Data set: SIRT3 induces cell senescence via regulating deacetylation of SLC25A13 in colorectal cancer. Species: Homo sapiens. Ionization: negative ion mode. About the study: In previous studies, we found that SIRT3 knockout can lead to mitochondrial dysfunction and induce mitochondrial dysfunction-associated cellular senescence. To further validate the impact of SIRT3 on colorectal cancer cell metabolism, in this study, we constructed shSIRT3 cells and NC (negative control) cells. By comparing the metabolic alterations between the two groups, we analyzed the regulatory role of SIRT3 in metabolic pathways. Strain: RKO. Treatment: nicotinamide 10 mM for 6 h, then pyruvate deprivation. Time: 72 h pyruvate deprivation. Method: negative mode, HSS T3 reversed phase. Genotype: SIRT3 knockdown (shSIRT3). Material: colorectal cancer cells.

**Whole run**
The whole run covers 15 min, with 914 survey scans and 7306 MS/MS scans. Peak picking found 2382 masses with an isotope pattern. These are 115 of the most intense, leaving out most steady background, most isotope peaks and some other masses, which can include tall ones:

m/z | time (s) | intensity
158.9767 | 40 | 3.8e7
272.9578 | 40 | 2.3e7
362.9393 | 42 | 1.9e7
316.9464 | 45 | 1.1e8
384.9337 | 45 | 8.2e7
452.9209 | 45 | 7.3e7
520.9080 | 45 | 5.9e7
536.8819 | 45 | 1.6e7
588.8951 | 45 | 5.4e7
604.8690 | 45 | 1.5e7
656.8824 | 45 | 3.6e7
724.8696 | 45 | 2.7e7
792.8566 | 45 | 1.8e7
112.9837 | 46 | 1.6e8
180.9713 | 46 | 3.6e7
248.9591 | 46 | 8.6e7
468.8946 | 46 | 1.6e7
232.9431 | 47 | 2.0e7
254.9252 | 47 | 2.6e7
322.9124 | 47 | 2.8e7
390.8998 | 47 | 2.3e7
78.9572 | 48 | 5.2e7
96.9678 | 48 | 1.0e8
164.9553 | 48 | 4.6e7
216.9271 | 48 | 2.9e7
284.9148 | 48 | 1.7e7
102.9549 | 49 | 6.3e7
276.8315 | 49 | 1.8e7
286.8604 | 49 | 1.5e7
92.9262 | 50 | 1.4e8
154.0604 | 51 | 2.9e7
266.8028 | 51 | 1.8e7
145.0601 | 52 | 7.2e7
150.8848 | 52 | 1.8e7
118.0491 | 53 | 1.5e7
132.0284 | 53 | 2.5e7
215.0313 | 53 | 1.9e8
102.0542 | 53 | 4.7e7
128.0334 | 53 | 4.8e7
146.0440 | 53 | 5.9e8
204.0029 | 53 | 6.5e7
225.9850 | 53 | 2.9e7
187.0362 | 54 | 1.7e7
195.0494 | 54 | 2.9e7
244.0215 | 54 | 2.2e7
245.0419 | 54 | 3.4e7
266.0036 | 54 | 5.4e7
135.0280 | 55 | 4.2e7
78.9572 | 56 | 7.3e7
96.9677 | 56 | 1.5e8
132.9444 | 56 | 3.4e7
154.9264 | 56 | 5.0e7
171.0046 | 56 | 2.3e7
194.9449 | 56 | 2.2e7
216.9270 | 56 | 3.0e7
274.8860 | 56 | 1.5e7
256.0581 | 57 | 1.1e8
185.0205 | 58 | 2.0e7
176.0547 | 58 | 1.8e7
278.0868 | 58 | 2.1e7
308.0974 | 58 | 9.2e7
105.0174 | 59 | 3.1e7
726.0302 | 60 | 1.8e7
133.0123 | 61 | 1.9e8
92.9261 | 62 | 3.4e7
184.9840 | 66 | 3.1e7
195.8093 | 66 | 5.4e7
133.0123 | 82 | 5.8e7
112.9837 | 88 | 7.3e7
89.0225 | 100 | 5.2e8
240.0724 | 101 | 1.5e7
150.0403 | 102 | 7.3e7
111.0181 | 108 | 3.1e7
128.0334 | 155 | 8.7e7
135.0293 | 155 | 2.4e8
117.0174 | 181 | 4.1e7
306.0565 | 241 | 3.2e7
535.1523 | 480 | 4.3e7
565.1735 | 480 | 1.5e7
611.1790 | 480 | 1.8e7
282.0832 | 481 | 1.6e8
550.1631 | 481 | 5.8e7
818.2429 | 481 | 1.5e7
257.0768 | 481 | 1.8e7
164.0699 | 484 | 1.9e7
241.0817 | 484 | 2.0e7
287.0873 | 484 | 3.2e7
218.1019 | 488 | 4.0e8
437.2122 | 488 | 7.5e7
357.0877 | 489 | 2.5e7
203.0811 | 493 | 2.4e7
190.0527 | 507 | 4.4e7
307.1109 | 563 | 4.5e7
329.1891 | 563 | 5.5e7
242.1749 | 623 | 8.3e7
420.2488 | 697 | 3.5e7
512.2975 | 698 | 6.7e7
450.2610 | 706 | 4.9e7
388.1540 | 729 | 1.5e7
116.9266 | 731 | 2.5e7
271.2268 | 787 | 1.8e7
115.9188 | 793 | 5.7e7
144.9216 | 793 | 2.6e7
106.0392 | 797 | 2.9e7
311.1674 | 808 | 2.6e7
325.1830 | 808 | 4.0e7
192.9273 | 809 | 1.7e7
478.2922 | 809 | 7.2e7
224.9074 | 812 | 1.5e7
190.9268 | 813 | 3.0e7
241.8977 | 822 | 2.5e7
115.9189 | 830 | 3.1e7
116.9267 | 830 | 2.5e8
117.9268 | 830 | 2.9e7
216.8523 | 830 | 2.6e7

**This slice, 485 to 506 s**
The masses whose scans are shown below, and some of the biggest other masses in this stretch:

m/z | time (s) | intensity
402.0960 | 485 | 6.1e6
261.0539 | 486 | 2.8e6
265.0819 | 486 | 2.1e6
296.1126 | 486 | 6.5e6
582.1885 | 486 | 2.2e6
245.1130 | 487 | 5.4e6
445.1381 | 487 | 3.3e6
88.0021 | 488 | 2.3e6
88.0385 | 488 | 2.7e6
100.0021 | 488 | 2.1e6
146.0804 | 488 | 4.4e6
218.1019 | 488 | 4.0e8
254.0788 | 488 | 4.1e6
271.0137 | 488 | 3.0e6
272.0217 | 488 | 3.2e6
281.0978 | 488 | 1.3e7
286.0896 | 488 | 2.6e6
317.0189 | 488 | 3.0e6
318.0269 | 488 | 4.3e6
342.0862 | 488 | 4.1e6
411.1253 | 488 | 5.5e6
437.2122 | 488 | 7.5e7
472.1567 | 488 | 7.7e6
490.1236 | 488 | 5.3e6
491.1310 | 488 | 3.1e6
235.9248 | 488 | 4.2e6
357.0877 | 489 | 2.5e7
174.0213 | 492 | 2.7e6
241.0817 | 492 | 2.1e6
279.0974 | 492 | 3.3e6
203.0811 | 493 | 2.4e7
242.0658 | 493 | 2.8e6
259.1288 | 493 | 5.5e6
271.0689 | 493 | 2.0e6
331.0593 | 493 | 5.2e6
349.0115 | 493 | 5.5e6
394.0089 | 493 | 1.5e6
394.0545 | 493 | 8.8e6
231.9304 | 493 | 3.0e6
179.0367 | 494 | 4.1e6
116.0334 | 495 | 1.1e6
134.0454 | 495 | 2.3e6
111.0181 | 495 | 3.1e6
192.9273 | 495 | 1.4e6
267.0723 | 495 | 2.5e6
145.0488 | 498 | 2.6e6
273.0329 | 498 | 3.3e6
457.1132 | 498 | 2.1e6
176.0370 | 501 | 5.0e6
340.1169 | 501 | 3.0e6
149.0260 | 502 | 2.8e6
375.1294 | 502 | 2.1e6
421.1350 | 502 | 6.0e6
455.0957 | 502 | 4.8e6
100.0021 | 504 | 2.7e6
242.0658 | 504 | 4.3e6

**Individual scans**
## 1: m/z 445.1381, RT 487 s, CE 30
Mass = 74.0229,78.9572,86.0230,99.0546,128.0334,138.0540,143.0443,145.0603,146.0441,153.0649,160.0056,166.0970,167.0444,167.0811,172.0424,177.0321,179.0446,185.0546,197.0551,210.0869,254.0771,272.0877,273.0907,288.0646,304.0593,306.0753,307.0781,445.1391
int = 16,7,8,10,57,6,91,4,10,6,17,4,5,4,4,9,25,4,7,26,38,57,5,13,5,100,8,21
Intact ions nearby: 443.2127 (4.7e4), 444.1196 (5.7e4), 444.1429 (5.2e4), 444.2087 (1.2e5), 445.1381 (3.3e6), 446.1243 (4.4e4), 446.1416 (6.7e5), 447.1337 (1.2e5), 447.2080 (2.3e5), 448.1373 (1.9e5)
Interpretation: Formula only (level 4): C18H19FN8O5, [M-H]-.
Fragment ions: 146.0441: C5H8NO4-; 166.0970: C8H12N3O-; 167.0444: C7H7N2O3-; 167.0811: C8H11N2O2-; 179.0446: C8H7N2O3-; 197.0551: C8H9N2O4-; 210.0869: C9H12N3O3-; 272.0877: C11H10N7O2-; 288.0646: C13H9FN4O3-•; 306.0753: C13H11FN4O4-•; 445.1391: C18H18FN8O5- precursor

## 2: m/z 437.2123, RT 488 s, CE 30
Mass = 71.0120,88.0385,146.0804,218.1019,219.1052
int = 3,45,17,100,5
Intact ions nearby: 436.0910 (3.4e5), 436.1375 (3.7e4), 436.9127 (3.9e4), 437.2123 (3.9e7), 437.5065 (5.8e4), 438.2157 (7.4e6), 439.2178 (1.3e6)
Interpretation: Ion formula C18H33N2O10-; adduct and structure open. Likely class: Organooxygen compounds.
Fragment ions: 218.1019: C9H16NO5-

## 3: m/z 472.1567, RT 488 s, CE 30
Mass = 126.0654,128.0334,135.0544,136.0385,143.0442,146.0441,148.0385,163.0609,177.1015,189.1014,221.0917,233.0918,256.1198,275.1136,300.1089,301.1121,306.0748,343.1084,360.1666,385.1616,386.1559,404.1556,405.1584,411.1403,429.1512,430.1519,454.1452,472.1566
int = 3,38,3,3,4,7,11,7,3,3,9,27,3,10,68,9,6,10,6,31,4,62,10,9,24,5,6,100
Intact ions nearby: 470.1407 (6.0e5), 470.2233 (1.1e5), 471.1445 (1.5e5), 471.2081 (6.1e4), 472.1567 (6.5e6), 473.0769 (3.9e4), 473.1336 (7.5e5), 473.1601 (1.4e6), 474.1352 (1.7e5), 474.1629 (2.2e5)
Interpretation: C20H22N7O7-; most likely C20H23N7O7 as [M-H]-. No structure assigned.
Candidates for C20H23N7O7 [M-H]-, with the chance of each: N=c1nc(O)c2c([nH]1)N=CC(CNc1ccc(C(=O)NC(CCC(=O)O)C(=O)O)cc1)N2CO 14%; CN1C(=O)c2nc(N)nc(=O)n2CC1CNc1ccc(C(=O)NC(CCC(=O)O)C(=O)O)cc1 7%; Nc1nc(O)c2c(n1)NC(CNc1ccc(C(=O)NC(CCC(=O)O)C(=O)O)cc1)CN2C=O 4%; other 75%
Fragment ions: 146.0441: C5H8NO4-; 177.1015: C10H13N2O-; 189.1014: C11H13N2O-; 221.0917: C11H13N2O3-; 233.0918: C12H13N2O3-; 275.1136: C13H15N4O3-; 300.1089: C14H14N5O3-; 360.1666: C17H22N5O4-; 385.1616: C18H21N6O4- (loss of C2HNO3); 386.1559: C17H20N7O4- (loss of C3H2O3); 404.1556: C18H22N5O6- (loss of C2N2O); 411.1403: C19H19N6O5- (loss of CH3NO2); 429.1512: C19H21N6O6- (loss of HNCO); 454.1452: C20H20N7O6- (loss of H2O); 472.1566: C20H22N7O7- precursor

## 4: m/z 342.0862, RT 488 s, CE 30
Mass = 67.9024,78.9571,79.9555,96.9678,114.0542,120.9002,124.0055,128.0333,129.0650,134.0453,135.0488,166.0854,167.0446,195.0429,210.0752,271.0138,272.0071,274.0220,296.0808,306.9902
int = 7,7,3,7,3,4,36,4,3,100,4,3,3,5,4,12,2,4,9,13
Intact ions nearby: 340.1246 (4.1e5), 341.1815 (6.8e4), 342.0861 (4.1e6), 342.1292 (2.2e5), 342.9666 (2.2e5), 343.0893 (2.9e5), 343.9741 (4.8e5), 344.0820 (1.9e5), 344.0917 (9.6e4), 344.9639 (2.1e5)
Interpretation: Ion formula C12H16N5O5S-; adduct and structure open.
Fragment ions: 134.0453: C4H8NO4-; 195.0429: C5H11N2O4S-; 296.0808: C11H14N5O3S- (loss of CH2O2)

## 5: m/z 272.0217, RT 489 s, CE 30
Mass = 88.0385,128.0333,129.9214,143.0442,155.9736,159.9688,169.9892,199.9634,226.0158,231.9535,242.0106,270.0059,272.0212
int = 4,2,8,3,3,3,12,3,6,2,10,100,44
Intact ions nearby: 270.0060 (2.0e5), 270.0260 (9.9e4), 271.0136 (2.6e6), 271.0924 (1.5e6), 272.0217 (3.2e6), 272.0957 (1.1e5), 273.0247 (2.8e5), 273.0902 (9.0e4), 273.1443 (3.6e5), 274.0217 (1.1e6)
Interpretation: Neutral losses: CH2O to 242.0106. Tentative formulas, best first: C13H7ClN3O2-, score 0.16. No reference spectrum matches.

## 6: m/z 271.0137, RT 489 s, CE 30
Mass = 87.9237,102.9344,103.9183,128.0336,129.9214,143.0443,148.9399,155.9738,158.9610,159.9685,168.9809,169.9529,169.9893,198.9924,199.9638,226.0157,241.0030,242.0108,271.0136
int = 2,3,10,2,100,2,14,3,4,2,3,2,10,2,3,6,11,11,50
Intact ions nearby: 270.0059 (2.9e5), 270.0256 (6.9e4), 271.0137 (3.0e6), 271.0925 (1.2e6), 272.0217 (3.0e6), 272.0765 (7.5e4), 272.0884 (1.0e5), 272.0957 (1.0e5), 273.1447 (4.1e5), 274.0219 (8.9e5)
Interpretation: Reads as inorganic or metal-containing ion.

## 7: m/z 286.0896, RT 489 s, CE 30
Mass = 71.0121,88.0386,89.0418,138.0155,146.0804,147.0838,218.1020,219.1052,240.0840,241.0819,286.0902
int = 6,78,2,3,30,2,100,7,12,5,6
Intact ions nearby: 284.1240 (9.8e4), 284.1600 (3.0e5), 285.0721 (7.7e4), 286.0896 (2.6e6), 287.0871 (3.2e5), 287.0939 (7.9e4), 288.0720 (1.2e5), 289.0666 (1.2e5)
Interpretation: Ion formula C10H17NNaO7-; adduct and structure open. This ion alone may not settle the call.
Fragment ions: 146.0804: C6H12NO3-; 218.1020: C9H16NO5- (loss of CHNaO2); 240.0840: C9H15NNaO5- (loss of CH2O2); 286.0902: C10H17NNaO7- precursor

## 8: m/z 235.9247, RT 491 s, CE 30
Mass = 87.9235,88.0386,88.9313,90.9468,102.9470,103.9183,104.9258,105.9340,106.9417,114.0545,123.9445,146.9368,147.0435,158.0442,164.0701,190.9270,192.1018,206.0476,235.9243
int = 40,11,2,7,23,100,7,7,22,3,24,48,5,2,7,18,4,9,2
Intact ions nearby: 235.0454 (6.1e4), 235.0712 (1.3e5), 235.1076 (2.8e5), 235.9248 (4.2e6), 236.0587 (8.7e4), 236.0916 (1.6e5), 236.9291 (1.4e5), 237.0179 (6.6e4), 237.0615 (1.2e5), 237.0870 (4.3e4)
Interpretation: Reads as inorganic or metal-containing ion.

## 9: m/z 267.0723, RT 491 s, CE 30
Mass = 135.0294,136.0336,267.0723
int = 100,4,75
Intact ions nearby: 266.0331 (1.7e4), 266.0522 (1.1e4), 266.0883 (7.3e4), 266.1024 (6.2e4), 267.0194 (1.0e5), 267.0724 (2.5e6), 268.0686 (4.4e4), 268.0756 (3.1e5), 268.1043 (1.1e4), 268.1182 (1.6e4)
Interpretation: Likely Inosine, O=c1nc[nH]c2c1ncn2C1OC(CO)C(O)C1O (C10H12N4O5, [M-H]-).
Candidates for C10H12N4O5 [M-H]-, with the chance of each: Inosine, O=c1nc[nH]c2c1ncn2C1OC(CO)C(O)C1O 74%; Allopurinol riboside, OCC1OC(n2ncc3c(O)ncnc32)C(O)C1O 8%; 2-(hydroxymethyl)-5-(7H-purin-6-yloxy)oxolane-3,4-diol, OCC1OC(Oc2ncnc3nc[nH]c23)C(O)C1O 3%; other 15%
Fragment ions: 135.0294: C4H7O5-; 267.0723: C10H11N4O5- precursor

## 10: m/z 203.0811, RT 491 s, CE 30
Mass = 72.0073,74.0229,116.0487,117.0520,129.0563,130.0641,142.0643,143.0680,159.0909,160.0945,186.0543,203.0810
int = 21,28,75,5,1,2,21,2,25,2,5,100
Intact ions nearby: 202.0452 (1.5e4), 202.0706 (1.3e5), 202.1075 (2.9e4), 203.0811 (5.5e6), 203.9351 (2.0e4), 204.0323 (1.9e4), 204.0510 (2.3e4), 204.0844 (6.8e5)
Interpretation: Ion formula C11H11N2O2-; adduct and structure open. This scan alone may not settle the call.

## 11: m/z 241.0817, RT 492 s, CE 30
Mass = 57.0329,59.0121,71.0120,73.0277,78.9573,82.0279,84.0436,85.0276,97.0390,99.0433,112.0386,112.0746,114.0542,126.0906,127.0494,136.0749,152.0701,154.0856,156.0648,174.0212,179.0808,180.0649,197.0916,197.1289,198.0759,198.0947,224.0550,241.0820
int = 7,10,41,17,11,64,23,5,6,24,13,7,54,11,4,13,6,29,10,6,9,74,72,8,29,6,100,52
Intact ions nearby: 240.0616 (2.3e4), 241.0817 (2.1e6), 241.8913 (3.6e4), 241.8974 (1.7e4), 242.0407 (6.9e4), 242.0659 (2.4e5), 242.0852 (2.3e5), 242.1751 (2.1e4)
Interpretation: Tentatively Thymidine, Cc1cn(C2CC(O)C(CO)O2)c(=O)[nH]c1=O (C10H14N2O5, [M-H]-). This scan alone may not settle the call.
Candidates for C10H14N2O5 [M-H]-, with the chance of each: Thymidine, Cc1cn(C2CC(O)C(CO)O2)c(=O)[nH]c1=O 50%; CC=C1C(=O)NC(=O)N1C1CC(O)C(CO)O1 17%; Cc1cn(C2CC(O)(CO)CO2)c(=O)[nH]c1=O 5%; Cc1cn(C2OCC(O)C2CO)c(=O)nc1O 3%; other 25%
Fragment ions: 152.0701: C8H10NO2- (loss of C2H3NO3); 154.0856: C8H12NO2- (loss of C2HNO3); 156.0648: C7H10NO3- (loss of C3H3NO2); 179.0808: C9H11N2O2- (loss of CH2O3); 180.0649: C9H10NO3- (loss of CH3NO2); 197.0916: C9H13N2O3- (loss of CO2); 198.0759: C9H12NO4- (loss of HNCO); 224.0550: C10H10NO5- (loss of NH3); 241.0820: C10H13N2O5- precursor

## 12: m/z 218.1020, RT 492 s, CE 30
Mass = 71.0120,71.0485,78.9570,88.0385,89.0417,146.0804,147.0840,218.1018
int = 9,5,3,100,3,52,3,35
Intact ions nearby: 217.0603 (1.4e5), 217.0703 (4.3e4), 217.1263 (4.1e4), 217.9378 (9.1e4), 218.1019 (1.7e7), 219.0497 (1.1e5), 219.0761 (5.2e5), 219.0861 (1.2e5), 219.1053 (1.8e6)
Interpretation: Ion formula C9H16NO5-; adduct and structure open.

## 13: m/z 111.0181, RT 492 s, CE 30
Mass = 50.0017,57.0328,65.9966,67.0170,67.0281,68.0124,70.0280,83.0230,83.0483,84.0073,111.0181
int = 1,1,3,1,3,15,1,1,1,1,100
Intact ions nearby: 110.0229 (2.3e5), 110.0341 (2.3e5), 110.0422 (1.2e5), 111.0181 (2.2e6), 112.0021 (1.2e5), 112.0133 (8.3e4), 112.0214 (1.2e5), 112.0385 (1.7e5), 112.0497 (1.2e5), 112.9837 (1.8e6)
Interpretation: Neutral losses: HNCO to 68.0124, CO2 to 67.0281, CH3NO to 65.9966. Formula: undetermined. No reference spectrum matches.

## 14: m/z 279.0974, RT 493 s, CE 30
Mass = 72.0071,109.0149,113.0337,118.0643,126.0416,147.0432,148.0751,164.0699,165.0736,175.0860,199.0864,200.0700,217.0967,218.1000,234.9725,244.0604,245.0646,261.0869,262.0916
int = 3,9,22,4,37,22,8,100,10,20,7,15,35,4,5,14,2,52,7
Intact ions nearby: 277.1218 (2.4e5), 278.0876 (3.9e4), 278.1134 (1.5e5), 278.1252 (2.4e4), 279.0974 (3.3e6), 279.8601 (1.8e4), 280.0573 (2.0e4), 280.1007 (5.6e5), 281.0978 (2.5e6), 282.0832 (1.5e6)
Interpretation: Ion formula probably C13H15N2O5-. This ion alone may not settle the call.
Fragment ions: 148.0751: C9H10NO-; 164.0699: C9H10NO2-; 175.0860: C10H11N2O-; 199.0864: C12H11N2O- (loss of CH4O4); 200.0700: C12H10NO2- (loss of CH5NO3); 217.0967: C12H13N2O2- (loss of CH2O3); 244.0604: C13H10NO4- (loss of H2O + NH3); 261.0869: C13H13N2O4- (loss of H2O)

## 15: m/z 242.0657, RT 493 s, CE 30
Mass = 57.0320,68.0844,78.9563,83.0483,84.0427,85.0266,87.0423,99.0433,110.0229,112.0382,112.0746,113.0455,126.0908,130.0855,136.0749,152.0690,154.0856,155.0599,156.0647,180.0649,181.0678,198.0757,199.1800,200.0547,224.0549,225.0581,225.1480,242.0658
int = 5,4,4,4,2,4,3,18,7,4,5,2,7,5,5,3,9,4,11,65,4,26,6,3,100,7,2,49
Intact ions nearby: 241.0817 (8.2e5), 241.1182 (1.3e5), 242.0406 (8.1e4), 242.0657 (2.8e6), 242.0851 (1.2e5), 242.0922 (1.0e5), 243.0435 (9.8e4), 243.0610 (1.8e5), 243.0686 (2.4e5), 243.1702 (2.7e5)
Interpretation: C10H12NO6-; most likely C10H13NO6 as [M-H]-. No structure assigned.
Candidates for C10H13NO6 [M-H]-, with the chance of each: 2-(3-methyl-2,5-dioxopyrrolidin-1-yl)pentanedioic acid, CC1CC(=O)N(C(CCC(=O)O)C(=O)O)C1=O 12%; O=C(O)CCCC(C(=O)O)n1c(O)ccc1O (in silico) 11%; 2-(2,4-dioxopyrrolidin-1-yl)hexanedioic acid, O=C(O)CCCC(C(=O)O)N1CC(=O)CC1=O 10%; other 67%
Fragment ions: 126.0908: C7H12NO-; 154.0856: C8H12NO2- (loss of C2O4); 156.0647: C7H10NO3- (loss of C3H2O3); 180.0649: C9H10NO3- (loss of CH2O3); 198.0757: C9H12NO4- (loss of CO2); 224.0549: C10H10NO5- (loss of H2O); 242.0658: C10H12NO6- precursor

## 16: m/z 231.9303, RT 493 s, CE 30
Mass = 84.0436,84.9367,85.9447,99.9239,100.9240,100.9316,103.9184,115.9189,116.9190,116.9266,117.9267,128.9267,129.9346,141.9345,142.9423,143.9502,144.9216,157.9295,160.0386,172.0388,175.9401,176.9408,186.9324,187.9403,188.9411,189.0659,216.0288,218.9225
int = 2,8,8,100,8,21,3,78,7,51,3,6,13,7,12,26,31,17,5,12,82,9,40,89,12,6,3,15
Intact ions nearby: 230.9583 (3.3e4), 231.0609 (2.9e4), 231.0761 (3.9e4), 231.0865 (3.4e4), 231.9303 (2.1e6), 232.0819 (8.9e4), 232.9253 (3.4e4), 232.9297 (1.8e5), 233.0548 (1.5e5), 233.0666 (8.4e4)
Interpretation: Reads as inorganic or metal-containing ion.

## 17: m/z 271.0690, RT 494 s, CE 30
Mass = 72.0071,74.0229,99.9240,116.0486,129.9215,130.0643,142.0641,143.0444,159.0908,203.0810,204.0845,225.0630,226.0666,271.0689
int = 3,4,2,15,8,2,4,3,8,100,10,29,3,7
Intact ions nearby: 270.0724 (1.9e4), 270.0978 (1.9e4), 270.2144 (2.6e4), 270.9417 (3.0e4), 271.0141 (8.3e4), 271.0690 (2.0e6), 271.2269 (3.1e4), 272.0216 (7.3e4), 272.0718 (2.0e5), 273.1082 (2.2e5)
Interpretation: Ion formula C12H12N2NaO4-; adduct and structure open. This ion alone may not settle the call.
Fragment ions: 159.0908: C10H11N2-; 203.0810: C11H11N2O2- (loss of CHNaO2); 225.0630: C11H10N2NaO2- (loss of CH2O2); 271.0689: C12H12N2NaO4- precursor

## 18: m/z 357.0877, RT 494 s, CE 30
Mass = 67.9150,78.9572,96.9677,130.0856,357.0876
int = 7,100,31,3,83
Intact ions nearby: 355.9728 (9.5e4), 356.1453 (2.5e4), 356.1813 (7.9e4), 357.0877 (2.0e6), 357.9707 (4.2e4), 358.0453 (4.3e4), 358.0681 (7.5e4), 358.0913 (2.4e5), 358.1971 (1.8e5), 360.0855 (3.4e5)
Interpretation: Ion formula C11H22N2O7PS-; adduct and structure open. This scan alone may not settle the call. Some main peaks are unassigned, so the spectrum may be mixed.

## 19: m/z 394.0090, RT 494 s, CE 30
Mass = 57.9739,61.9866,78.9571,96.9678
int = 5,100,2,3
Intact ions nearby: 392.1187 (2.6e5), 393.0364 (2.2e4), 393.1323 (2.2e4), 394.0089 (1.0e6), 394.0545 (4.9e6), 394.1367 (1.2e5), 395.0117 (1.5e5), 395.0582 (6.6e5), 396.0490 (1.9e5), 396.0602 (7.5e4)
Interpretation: Reads as inorganic or metal-containing ion. The spectrum may be mixed.

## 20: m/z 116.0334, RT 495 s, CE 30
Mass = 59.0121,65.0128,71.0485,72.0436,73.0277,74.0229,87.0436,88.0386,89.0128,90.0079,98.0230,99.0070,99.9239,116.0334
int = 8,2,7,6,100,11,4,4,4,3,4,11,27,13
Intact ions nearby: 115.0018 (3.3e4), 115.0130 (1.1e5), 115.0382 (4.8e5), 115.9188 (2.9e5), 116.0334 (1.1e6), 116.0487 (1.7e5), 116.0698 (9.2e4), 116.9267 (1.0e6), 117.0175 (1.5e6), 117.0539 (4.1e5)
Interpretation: Neutral losses: NH3 to 99.0070, C2H2O to 74.0229, HNCO to 73.0277. Formula: undetermined. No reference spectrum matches.

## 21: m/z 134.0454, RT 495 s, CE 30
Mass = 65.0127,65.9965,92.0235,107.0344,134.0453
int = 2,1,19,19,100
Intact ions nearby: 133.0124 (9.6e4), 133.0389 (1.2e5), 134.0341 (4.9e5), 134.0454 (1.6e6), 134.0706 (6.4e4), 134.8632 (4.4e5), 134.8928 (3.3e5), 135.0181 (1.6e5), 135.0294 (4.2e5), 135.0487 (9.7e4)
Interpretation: Ion formula probably C4H8NO4-. Possibly formed in the source.

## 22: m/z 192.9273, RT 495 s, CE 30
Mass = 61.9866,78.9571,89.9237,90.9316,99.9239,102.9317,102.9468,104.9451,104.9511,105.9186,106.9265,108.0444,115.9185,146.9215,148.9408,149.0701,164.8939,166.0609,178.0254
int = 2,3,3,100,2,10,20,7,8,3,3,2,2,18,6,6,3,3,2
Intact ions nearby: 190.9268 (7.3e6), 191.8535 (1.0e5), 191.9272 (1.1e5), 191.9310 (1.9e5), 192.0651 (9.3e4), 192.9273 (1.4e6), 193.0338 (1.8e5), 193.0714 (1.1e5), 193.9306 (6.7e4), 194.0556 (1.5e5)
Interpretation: Reads as inorganic or metal-containing ion.

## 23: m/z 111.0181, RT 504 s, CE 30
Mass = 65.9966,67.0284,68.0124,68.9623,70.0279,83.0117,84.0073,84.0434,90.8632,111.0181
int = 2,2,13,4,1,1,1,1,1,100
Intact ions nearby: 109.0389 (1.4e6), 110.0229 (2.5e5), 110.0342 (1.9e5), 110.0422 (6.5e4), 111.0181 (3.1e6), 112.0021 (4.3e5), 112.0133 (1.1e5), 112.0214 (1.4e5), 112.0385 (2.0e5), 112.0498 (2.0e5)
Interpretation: Neutral losses: HNCO to 68.0124, CO2 to 67.0284, CH3NO to 65.9966. Formula: undetermined. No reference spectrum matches.

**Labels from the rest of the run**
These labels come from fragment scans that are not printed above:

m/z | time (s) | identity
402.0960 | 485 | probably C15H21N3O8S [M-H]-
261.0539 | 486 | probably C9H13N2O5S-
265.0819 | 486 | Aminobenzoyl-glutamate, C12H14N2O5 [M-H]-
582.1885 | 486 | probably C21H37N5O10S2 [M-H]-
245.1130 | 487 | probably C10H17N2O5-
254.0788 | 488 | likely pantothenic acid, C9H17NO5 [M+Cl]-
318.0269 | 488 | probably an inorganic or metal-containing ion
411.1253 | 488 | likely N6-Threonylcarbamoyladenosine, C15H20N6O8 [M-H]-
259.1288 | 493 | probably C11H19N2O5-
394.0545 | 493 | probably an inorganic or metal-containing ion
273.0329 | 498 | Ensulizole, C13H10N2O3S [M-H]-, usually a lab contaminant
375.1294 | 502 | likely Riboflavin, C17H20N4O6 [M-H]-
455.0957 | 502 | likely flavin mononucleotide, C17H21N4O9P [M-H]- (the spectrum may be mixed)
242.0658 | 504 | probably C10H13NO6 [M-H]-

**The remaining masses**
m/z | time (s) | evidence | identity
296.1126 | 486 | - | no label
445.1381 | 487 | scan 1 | probably C18H19FN8O5 [M-H]-
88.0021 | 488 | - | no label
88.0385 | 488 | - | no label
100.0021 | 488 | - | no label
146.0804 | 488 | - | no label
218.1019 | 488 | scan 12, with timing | probably [M-H]- of the molecule that gives 254.0788 (likely pantothenic acid)
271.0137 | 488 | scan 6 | probably an inorganic or metal-containing ion
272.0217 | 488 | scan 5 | no label
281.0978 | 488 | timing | probably [M+NO3]- of the molecule that gives 254.0788 (likely pantothenic acid)
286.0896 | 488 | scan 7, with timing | probably [M-H+HCOONa]- of the molecule that gives 254.0788 (likely pantothenic acid)
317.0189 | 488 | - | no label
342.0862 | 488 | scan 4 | C12H16N5O5S-
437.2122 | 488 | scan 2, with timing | probably [2M-H]- of the molecule that gives 254.0788 (likely pantothenic acid)
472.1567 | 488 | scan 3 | probably C20H23N7O7 [M-H]-
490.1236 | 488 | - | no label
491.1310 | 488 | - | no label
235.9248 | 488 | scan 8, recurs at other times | probably an inorganic or metal-containing ion (perhaps background, or a peak's tail)
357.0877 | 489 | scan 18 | probably C11H22N2O7PS- (the spectrum may be mixed)
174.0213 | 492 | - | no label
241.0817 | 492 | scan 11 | tentatively Thymidine, C10H14N2O5 [M-H]-
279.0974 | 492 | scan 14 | tentatively C13H15N2O5-
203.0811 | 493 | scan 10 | probably C11H11N2O2-
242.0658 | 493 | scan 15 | probably C10H13NO6 [M-H]-
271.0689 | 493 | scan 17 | probably C12H12N2NaO4-
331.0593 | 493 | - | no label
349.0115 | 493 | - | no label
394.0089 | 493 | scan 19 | probably an inorganic or metal-containing ion
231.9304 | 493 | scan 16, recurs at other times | probably an inorganic or metal-containing ion (perhaps background, or a peak's tail)
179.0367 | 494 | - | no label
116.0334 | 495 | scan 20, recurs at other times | no label (perhaps background, or a peak's tail)
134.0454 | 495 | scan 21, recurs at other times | tentatively C4H8NO4- (perhaps background, or a peak's tail)
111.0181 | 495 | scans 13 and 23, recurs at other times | no label (perhaps background, or a peak's tail)
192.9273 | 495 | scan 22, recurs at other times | probably an inorganic or metal-containing ion (perhaps background, or a peak's tail)
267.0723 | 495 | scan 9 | likely Inosine, C10H12N4O5 [M-H]-
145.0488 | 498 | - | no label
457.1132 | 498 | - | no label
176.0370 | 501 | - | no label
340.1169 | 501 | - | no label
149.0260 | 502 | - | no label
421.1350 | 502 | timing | probably [M+HCOO]- of the molecule that gives 375.1294 (likely Riboflavin)
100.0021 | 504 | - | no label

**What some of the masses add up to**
- At 488 s, 5 masses probably come from one molecule, likely pantothenic acid (C9H17NO5): 254.0788 [M+Cl]-, 218.1019 [M-H]-, 281.0978 [M+NO3]-, 286.0896 [M-H+HCOONa]- and 437.2122 [2M-H]-.
- At 502 s, 2 masses probably come from one molecule, likely Riboflavin (C17H20N4O6): 375.1294 [M-H]- and 421.1350 [M+HCOO]-.